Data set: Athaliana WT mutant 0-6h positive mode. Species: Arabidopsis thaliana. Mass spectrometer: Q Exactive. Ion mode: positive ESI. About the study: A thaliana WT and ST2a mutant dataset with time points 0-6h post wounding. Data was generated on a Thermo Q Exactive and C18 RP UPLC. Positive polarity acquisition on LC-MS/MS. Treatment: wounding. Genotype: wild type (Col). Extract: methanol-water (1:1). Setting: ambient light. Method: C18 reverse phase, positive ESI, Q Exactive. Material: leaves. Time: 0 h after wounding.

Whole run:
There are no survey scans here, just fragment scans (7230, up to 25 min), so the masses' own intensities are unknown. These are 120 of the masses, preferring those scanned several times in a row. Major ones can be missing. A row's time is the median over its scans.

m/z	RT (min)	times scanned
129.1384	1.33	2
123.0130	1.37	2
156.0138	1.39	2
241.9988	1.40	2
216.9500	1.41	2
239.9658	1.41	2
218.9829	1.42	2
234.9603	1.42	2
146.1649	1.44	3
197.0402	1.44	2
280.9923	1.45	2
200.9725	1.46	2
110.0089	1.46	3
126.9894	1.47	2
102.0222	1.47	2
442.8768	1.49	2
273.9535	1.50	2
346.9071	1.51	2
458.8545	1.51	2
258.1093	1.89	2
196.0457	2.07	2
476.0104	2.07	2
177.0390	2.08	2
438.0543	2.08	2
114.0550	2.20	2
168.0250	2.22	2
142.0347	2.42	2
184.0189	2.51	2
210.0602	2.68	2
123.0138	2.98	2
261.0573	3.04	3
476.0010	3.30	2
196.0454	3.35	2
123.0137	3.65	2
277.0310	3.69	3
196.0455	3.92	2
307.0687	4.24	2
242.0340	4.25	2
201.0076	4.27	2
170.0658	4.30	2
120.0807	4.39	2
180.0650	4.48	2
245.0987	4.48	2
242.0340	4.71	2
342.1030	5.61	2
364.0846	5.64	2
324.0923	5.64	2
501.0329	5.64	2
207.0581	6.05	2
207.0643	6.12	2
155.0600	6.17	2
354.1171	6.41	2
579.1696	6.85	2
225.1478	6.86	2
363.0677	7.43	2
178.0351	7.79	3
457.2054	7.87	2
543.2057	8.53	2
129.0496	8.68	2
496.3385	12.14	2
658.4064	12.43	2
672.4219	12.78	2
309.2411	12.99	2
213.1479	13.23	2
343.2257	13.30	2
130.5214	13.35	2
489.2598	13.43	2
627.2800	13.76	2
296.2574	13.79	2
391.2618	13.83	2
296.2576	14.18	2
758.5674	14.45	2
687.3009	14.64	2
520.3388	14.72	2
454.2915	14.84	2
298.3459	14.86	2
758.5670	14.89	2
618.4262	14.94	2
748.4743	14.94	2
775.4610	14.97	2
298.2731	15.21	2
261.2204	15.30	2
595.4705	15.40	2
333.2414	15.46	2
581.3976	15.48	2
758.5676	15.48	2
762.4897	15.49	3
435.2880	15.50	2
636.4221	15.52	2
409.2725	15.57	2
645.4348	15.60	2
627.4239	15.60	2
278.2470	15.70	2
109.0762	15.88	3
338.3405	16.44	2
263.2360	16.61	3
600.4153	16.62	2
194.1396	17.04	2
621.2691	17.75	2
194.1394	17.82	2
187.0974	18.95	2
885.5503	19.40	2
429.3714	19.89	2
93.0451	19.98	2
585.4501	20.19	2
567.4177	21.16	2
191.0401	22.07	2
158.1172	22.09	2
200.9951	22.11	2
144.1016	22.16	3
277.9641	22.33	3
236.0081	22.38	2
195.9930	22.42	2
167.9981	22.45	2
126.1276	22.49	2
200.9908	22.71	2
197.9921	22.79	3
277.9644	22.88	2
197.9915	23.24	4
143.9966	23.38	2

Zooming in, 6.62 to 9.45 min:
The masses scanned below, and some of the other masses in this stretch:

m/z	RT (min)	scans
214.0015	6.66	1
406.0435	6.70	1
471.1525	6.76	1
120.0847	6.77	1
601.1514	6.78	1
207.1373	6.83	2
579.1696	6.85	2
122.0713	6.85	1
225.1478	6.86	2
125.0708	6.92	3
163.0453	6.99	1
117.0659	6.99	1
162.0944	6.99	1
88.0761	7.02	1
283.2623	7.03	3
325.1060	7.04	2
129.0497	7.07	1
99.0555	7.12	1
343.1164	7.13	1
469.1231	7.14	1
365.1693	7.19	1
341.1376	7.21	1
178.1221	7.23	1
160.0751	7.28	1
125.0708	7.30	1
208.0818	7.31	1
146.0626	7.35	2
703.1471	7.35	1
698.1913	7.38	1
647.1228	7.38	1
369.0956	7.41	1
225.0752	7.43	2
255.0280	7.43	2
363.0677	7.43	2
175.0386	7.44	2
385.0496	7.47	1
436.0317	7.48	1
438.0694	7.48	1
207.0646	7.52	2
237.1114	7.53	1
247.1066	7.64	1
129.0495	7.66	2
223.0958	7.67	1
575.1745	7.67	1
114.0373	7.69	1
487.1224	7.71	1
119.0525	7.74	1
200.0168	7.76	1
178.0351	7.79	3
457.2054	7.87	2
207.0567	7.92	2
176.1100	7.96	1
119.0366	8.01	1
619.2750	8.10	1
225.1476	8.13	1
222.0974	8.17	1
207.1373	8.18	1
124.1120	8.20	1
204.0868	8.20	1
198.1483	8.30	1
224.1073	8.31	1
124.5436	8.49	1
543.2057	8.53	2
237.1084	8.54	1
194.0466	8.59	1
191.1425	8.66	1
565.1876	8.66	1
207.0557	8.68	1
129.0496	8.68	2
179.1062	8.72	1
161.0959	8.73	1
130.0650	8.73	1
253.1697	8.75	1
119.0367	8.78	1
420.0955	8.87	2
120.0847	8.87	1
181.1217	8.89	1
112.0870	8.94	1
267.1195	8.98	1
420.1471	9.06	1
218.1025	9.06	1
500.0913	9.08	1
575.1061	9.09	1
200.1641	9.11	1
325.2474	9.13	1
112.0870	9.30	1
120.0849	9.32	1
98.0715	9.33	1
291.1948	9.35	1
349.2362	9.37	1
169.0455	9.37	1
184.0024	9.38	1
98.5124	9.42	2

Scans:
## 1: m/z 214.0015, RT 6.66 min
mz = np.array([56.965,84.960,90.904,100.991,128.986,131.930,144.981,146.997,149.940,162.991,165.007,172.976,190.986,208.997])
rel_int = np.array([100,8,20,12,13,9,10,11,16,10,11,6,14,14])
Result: Likely inorganic or metal-containing ion. Estimated probability 0.80.

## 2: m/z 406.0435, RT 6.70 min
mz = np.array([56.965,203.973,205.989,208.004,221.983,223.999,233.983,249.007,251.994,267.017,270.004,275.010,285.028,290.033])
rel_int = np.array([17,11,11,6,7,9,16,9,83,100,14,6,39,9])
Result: Likely metal adduct ion. Estimated probability 0.78.

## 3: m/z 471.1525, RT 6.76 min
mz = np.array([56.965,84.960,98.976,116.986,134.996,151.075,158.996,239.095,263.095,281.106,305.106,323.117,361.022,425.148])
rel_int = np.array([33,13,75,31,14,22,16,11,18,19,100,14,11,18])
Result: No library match. No confident formula.

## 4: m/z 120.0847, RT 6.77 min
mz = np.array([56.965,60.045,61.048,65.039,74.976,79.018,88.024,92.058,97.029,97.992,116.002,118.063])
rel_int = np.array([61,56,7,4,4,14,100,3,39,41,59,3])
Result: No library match. No confident formula.

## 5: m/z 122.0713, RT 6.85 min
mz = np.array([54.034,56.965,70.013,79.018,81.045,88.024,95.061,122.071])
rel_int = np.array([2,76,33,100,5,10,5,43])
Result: Ion formula probably C6H8N3+. This spectrum alone may not be enough to confirm it. Much of the strong signal is not assigned to this ion.

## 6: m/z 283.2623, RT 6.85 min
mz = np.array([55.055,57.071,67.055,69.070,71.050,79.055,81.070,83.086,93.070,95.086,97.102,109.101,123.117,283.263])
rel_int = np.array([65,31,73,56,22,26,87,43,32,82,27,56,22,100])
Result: Likely formula C18H34O2 ([M+H]+, ion C18H35O2+). Estimated probability 0.79.

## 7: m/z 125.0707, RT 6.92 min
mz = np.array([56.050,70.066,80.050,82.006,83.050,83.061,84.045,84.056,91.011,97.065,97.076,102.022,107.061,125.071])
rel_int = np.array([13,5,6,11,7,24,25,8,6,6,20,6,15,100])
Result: Composition C6H9N2O+; not identified further. Estimated probability 0.94.

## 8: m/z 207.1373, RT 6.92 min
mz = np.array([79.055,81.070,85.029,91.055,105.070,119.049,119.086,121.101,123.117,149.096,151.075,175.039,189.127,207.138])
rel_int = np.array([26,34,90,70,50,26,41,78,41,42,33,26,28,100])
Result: Composition C13H19O2+; not identified further. Estimated probability 1.00.

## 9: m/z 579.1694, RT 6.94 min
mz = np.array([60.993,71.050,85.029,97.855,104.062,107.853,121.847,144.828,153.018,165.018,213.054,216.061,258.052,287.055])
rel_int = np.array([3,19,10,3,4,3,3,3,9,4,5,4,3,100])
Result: Kaempferitrin, CC1OC(Oc2cc(O)c3c(=O)c(OC4OC(C)C(O)C(O)C4O)c(-c4ccc(O)cc4)oc3c2)C(O)C(O)C1O or a close isomer (C27H30O14, [M+H]+). Estimated probability 0.96. Likely class: Flavonoids.
Chance of each structure for C27H30O14 [M+H]+: Kaempferitrin, CC1OC(Oc2cc(O)c3c(=O)c(OC4OC(C)C(O)C(O)C4O)c(-c4ccc(O)cc4)oc3c2)C(O)C(O)C1O: 35%; CC1OC(OC2C(O)C(C)OC(Oc3c(-c4ccc(O)cc4)oc4cc(O)cc(O)c4c3=O)C2O)C(O)C(O)C1O: 7%; other: 58%

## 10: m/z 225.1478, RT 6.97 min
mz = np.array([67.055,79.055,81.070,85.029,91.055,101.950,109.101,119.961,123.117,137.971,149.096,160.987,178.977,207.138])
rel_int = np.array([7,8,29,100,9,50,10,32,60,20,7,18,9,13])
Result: Likely formula C13H20O3 ([M+H]+, ion C13H21O3+). Estimated probability 0.97.

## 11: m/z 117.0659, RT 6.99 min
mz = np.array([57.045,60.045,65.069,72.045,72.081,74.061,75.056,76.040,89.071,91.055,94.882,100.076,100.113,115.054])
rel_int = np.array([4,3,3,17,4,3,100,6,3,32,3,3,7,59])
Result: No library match. No confident formula. Precursor loses C2H2O to 75.056, CH3NO to 72.045. Fragments with one fitting formula: 76.040 C2H6NO2+, 75.056 C2H7N2O+, 72.045 C3H6NO+.

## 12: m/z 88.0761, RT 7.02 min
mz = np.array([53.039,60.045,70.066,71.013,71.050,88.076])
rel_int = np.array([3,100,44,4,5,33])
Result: Likely formula C4H9NO ([M+H]+, ion C4H10NO+). Estimated probability 0.91.
Chance of each structure for C4H9NO [M+H]+: N-ethylacetamide, CCNC(C)=O: 40%; 3-methylazetidin-2-ol, CC1CNC1O: 6%; 1-methylazetidin-2-ol, CN1CCC1O: 6%; 2-methylazetidin-2-ol, CC1(O)CCN1: 4%; other: 44%

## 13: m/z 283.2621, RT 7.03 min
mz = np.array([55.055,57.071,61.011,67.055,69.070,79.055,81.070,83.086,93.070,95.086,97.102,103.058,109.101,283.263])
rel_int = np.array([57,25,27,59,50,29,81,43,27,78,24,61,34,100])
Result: Composition C18H35O2+; not identified further. Estimated probability 0.99.

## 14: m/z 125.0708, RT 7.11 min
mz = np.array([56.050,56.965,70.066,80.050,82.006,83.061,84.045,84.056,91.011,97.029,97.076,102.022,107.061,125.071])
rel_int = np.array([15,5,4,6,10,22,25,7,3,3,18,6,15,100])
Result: Composition C6H9N2O+; not identified further. Estimated probability 0.94.

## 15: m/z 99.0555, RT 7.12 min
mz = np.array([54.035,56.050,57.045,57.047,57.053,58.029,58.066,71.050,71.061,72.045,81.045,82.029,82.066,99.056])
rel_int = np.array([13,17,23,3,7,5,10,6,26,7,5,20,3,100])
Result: Composition C4H7N2O+; not identified further. Estimated probability 0.92.

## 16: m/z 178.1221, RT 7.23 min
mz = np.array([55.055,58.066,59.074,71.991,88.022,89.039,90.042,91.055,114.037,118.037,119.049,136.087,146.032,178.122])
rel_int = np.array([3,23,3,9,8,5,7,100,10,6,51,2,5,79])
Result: Composition C11H16NO+; not identified further. Estimated probability 1.00.
Chance of each structure for C11H16NO [M]+: trimethyl-(2-oxo-1-phenylethyl)azanium, C[N+](C)(C)C(C=O)c1ccccc1: 9%; (4-formylphenyl)methyl-trimethylazanium, C[N+](C)(C)Cc1ccc(C=O)cc1: 9%; trimethyl(phenacyl)azanium, C[N+](C)(C)CC(=O)c1ccccc1: 7%; other: 75%

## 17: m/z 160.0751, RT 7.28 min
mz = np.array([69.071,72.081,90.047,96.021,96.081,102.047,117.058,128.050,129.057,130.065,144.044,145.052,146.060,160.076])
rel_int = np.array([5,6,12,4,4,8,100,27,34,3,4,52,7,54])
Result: Composition C10H10NO+; not identified further. May be an in-source fragment. Estimated probability 1.00.

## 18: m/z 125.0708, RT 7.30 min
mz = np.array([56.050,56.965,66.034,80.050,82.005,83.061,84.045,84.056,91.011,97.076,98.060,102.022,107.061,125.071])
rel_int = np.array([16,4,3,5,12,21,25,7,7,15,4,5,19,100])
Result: Composition C6H9N2O+; not identified further. Estimated probability 0.94.

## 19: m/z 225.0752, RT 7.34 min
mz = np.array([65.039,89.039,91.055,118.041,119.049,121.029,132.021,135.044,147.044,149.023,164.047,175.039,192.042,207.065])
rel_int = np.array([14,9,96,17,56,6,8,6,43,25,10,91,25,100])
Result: C11H12O5, seen as [M+H]+. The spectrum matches Sinapic acid, COc1cc(C=CC(=O)O)cc(OC)c1O (MSI level 2). Class: Phenylpropanoids and polyketides / Cinnamic acids and derivatives.

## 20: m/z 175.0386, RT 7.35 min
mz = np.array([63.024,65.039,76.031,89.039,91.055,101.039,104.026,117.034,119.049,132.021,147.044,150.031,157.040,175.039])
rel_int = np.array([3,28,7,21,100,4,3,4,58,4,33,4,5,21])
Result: Composition C10H7O3+; not identified further. May be an in-source fragment. Estimated probability 1.00.

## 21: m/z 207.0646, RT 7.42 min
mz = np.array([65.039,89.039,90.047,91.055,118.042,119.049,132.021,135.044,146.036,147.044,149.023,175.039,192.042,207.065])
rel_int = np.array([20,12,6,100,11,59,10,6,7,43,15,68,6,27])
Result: Composition C11H11O4+; not identified further. Estimated probability 1.00. Likely class: Cinnamic acids and derivatives.

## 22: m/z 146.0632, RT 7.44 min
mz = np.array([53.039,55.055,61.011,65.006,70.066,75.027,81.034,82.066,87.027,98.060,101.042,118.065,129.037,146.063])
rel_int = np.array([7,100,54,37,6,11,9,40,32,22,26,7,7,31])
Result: Composition C6H12NOS+; not identified further. Estimated probability 1.00. Likely class: Sulfoxides.

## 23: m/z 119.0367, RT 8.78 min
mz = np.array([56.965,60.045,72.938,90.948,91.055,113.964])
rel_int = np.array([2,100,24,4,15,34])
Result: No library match. No confident formula.

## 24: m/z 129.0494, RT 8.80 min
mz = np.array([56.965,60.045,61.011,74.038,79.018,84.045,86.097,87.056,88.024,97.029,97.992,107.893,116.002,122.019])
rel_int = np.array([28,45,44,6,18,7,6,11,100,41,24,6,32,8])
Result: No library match. No confident formula.

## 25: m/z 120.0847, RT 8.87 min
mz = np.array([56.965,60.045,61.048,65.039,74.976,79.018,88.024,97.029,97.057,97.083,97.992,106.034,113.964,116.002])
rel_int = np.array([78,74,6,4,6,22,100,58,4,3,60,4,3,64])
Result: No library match. No confident formula.

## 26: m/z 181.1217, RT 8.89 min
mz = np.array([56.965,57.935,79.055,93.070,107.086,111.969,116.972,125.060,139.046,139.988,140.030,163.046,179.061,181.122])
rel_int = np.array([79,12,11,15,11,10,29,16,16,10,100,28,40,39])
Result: Ion formula probably C11H17O2+. This ion alone may not settle the call. Much of the strong signal is not assigned to this ion.

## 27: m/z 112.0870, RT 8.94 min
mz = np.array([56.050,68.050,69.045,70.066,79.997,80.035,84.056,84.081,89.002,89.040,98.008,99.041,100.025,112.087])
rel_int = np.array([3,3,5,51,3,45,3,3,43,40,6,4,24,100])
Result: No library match. No confident formula. Fragments with one fitting formula: 84.081 C5H10N+, 70.066 C4H8N+, 69.045 C3H5N2+, 68.050 C4H6N+, 56.050 C3H6N+.

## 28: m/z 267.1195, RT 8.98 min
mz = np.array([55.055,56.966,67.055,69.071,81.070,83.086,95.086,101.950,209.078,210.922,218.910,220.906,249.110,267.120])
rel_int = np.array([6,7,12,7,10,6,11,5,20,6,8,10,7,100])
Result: Ion formula probably C12H20NaO5+. Estimated probability 0.79.

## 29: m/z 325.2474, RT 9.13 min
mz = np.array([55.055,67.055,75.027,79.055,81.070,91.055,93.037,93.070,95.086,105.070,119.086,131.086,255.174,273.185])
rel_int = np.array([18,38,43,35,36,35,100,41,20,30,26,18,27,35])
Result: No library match. No confident formula. Fragments with one fitting formula: 93.070 C7H9+, 91.055 C7H7+, 81.070 C6H9+, 79.055 C6H7+, 67.055 C5H7+.

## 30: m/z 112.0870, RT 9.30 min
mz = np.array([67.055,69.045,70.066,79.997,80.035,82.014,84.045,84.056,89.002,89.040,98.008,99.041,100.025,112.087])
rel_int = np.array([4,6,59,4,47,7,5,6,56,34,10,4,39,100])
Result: Ion formula probably C5H10N3+. This spectrum alone may not be enough to confirm it.

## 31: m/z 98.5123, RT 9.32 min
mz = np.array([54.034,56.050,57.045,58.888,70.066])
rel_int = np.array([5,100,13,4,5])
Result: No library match. No confident formula.

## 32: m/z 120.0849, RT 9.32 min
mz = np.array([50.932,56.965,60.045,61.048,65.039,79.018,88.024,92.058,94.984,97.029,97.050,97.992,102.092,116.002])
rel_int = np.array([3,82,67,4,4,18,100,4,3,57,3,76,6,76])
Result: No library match. No confident formula.

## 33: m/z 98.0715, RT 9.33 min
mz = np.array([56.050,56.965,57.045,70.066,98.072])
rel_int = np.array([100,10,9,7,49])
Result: Likely formula C4H7N3 ([M+H]+, ion C4H8N3+). Estimated probability 0.90.

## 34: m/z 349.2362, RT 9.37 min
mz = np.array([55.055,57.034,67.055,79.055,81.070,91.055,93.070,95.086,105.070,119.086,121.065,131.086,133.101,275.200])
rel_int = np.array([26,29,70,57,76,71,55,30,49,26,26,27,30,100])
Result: Composition C21H33O4+; not identified further. Estimated probability 1.00.
Chance of each structure for C21H34O5 [M+H-H2O]+: CCC=CCC1C(=O)C=CC1CCCCCCCC(=O)OCC(O)CO: 21%; other: 79%

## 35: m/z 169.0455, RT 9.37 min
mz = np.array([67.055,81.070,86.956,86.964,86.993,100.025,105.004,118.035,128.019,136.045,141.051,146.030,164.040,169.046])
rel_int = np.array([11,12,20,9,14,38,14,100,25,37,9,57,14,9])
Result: Probably not a sample metabolite as such: magnesium adduct ion, MgC5H9N2O3+. This scan alone may not settle the call. Estimated probability 0.83.

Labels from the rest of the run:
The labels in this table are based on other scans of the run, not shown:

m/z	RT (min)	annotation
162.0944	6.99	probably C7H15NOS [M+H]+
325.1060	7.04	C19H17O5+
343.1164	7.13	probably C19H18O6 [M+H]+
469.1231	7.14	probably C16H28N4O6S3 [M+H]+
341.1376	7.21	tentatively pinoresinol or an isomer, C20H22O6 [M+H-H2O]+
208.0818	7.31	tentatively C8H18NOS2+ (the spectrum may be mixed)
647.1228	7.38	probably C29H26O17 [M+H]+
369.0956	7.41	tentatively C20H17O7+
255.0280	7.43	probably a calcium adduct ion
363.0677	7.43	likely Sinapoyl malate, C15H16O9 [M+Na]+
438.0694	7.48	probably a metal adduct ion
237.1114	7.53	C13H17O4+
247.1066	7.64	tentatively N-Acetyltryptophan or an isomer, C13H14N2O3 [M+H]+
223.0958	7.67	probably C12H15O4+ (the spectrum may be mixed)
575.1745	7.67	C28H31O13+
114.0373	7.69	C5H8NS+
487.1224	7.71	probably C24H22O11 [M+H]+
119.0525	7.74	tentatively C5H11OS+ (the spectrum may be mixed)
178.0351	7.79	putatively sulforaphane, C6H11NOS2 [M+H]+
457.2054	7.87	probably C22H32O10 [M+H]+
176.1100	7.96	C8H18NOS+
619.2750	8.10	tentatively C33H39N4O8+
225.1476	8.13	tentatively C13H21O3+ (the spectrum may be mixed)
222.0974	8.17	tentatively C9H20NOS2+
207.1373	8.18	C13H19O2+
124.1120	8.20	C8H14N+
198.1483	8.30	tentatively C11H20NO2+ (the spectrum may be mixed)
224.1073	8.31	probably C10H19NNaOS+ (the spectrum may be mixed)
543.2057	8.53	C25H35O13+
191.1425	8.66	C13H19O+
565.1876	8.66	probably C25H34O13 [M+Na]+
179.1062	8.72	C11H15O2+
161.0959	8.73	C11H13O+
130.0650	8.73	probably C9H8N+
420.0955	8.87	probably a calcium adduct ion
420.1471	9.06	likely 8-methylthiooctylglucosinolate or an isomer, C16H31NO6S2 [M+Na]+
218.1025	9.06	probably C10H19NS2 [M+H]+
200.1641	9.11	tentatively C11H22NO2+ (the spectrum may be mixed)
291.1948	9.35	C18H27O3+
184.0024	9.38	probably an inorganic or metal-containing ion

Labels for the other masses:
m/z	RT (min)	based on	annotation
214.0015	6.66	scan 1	probably an inorganic or metal-containing ion
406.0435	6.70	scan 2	probably a metal adduct ion
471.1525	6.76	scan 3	unassigned
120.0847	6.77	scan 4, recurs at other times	unassigned (perhaps background, or a peak's tail)
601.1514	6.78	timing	probably [M+Na]+ of the molecule that gives 579.1696 (Kaempferitrin or an isomer)
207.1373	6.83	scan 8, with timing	probably [M+H-H2O]+ of the molecule that gives 225.1478 (C13H20O3)
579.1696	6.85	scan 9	Kaempferitrin or an isomer, C27H30O14 [M+H]+
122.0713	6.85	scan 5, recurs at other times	tentatively C6H8N3+ (the spectrum may be mixed) (perhaps background, or a peak's tail)
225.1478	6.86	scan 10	probably C13H20O3 [M+H]+
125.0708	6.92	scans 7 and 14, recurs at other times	C6H9N2O+ (perhaps background, or a peak's tail)
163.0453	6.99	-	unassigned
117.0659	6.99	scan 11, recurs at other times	unassigned (perhaps background, or a peak's tail)
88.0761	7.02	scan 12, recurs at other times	probably C4H9NO [M+H]+ (perhaps background, or a peak's tail)
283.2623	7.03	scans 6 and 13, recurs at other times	probably C18H34O2 [M+H]+ (perhaps background, or a peak's tail)
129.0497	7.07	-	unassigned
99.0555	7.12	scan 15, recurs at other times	C4H7N2O+ (perhaps background, or a peak's tail)
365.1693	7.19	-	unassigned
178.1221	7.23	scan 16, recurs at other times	C11H16NO+ (perhaps background, or a peak's tail)
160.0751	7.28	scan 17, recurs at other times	C10H10NO+ (perhaps background, or a peak's tail)
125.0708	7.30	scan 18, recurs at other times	C6H9N2O+ (perhaps background, or a peak's tail)
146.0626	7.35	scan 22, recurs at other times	C6H12NOS+ (perhaps background, or a peak's tail)
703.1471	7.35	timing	probably [2M+Na]+ of the molecule that gives 363.0677 (likely Sinapoyl malate)
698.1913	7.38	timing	probably [2M+NH4]+ of the molecule that gives 363.0677 (likely Sinapoyl malate)
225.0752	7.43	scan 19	putatively Sinapic acid, C11H12O5 [M+H]+
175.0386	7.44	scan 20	C10H7O3+
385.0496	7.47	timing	probably [M+2Na-H]+ of the molecule that gives 363.0677 (likely Sinapoyl malate)
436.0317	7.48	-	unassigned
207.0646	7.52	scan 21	C11H11O4+
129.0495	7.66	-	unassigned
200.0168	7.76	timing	probably [M+Na]+ of the molecule that gives 178.0351 (putatively sulforaphane)
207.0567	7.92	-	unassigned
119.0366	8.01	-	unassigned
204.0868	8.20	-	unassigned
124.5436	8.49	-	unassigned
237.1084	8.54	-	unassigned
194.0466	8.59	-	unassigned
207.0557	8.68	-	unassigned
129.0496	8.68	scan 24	unassigned
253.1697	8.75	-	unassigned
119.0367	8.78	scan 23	unassigned
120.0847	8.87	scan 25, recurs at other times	unassigned (perhaps background, or a peak's tail)
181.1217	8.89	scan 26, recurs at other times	tentatively C11H17O2+ (the spectrum may be mixed) (perhaps background, or a peak's tail)
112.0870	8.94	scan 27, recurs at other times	unassigned (perhaps background, or a peak's tail)
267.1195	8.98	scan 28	tentatively C12H20NaO5+
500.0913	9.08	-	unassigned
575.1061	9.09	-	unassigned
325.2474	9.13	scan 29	unassigned
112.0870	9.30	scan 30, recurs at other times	tentatively C5H10N3+ (perhaps background, or a peak's tail)
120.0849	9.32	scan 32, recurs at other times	unassigned (perhaps background, or a peak's tail)
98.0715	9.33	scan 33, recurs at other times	probably C4H7N3 [M+H]+ (perhaps background, or a peak's tail)
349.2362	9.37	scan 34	C21H33O4+
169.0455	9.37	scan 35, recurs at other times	probably a magnesium adduct ion (perhaps background, or a peak's tail)
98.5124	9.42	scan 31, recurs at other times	unassigned (perhaps background, or a peak's tail)

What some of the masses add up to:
- At 6.85 min, 2 masses probably come from one molecule, Kaempferitrin or an isomer (C27H30O14): 579.1696 [M+H]+ and 601.1514 [M+Na]+.
- At 6.86 min, 2 masses probably come from one molecule, C13H20O3: 225.1478 [M+H]+ and 207.1373 [M+H-H2O]+.
- At 7.43 min, 4 masses probably come from one molecule, likely Sinapoyl malate (C15H16O9): 363.0677 [M+Na]+, 385.0496 [M+2Na-H]+, 703.1471 [2M+Na]+ and 698.1913 [2M+NH4]+.
- At 7.79 min, 2 masses probably come from one molecule, putatively sulforaphane (C6H11NOS2): 178.0351 [M+H]+ and 200.0168 [M+Na]+.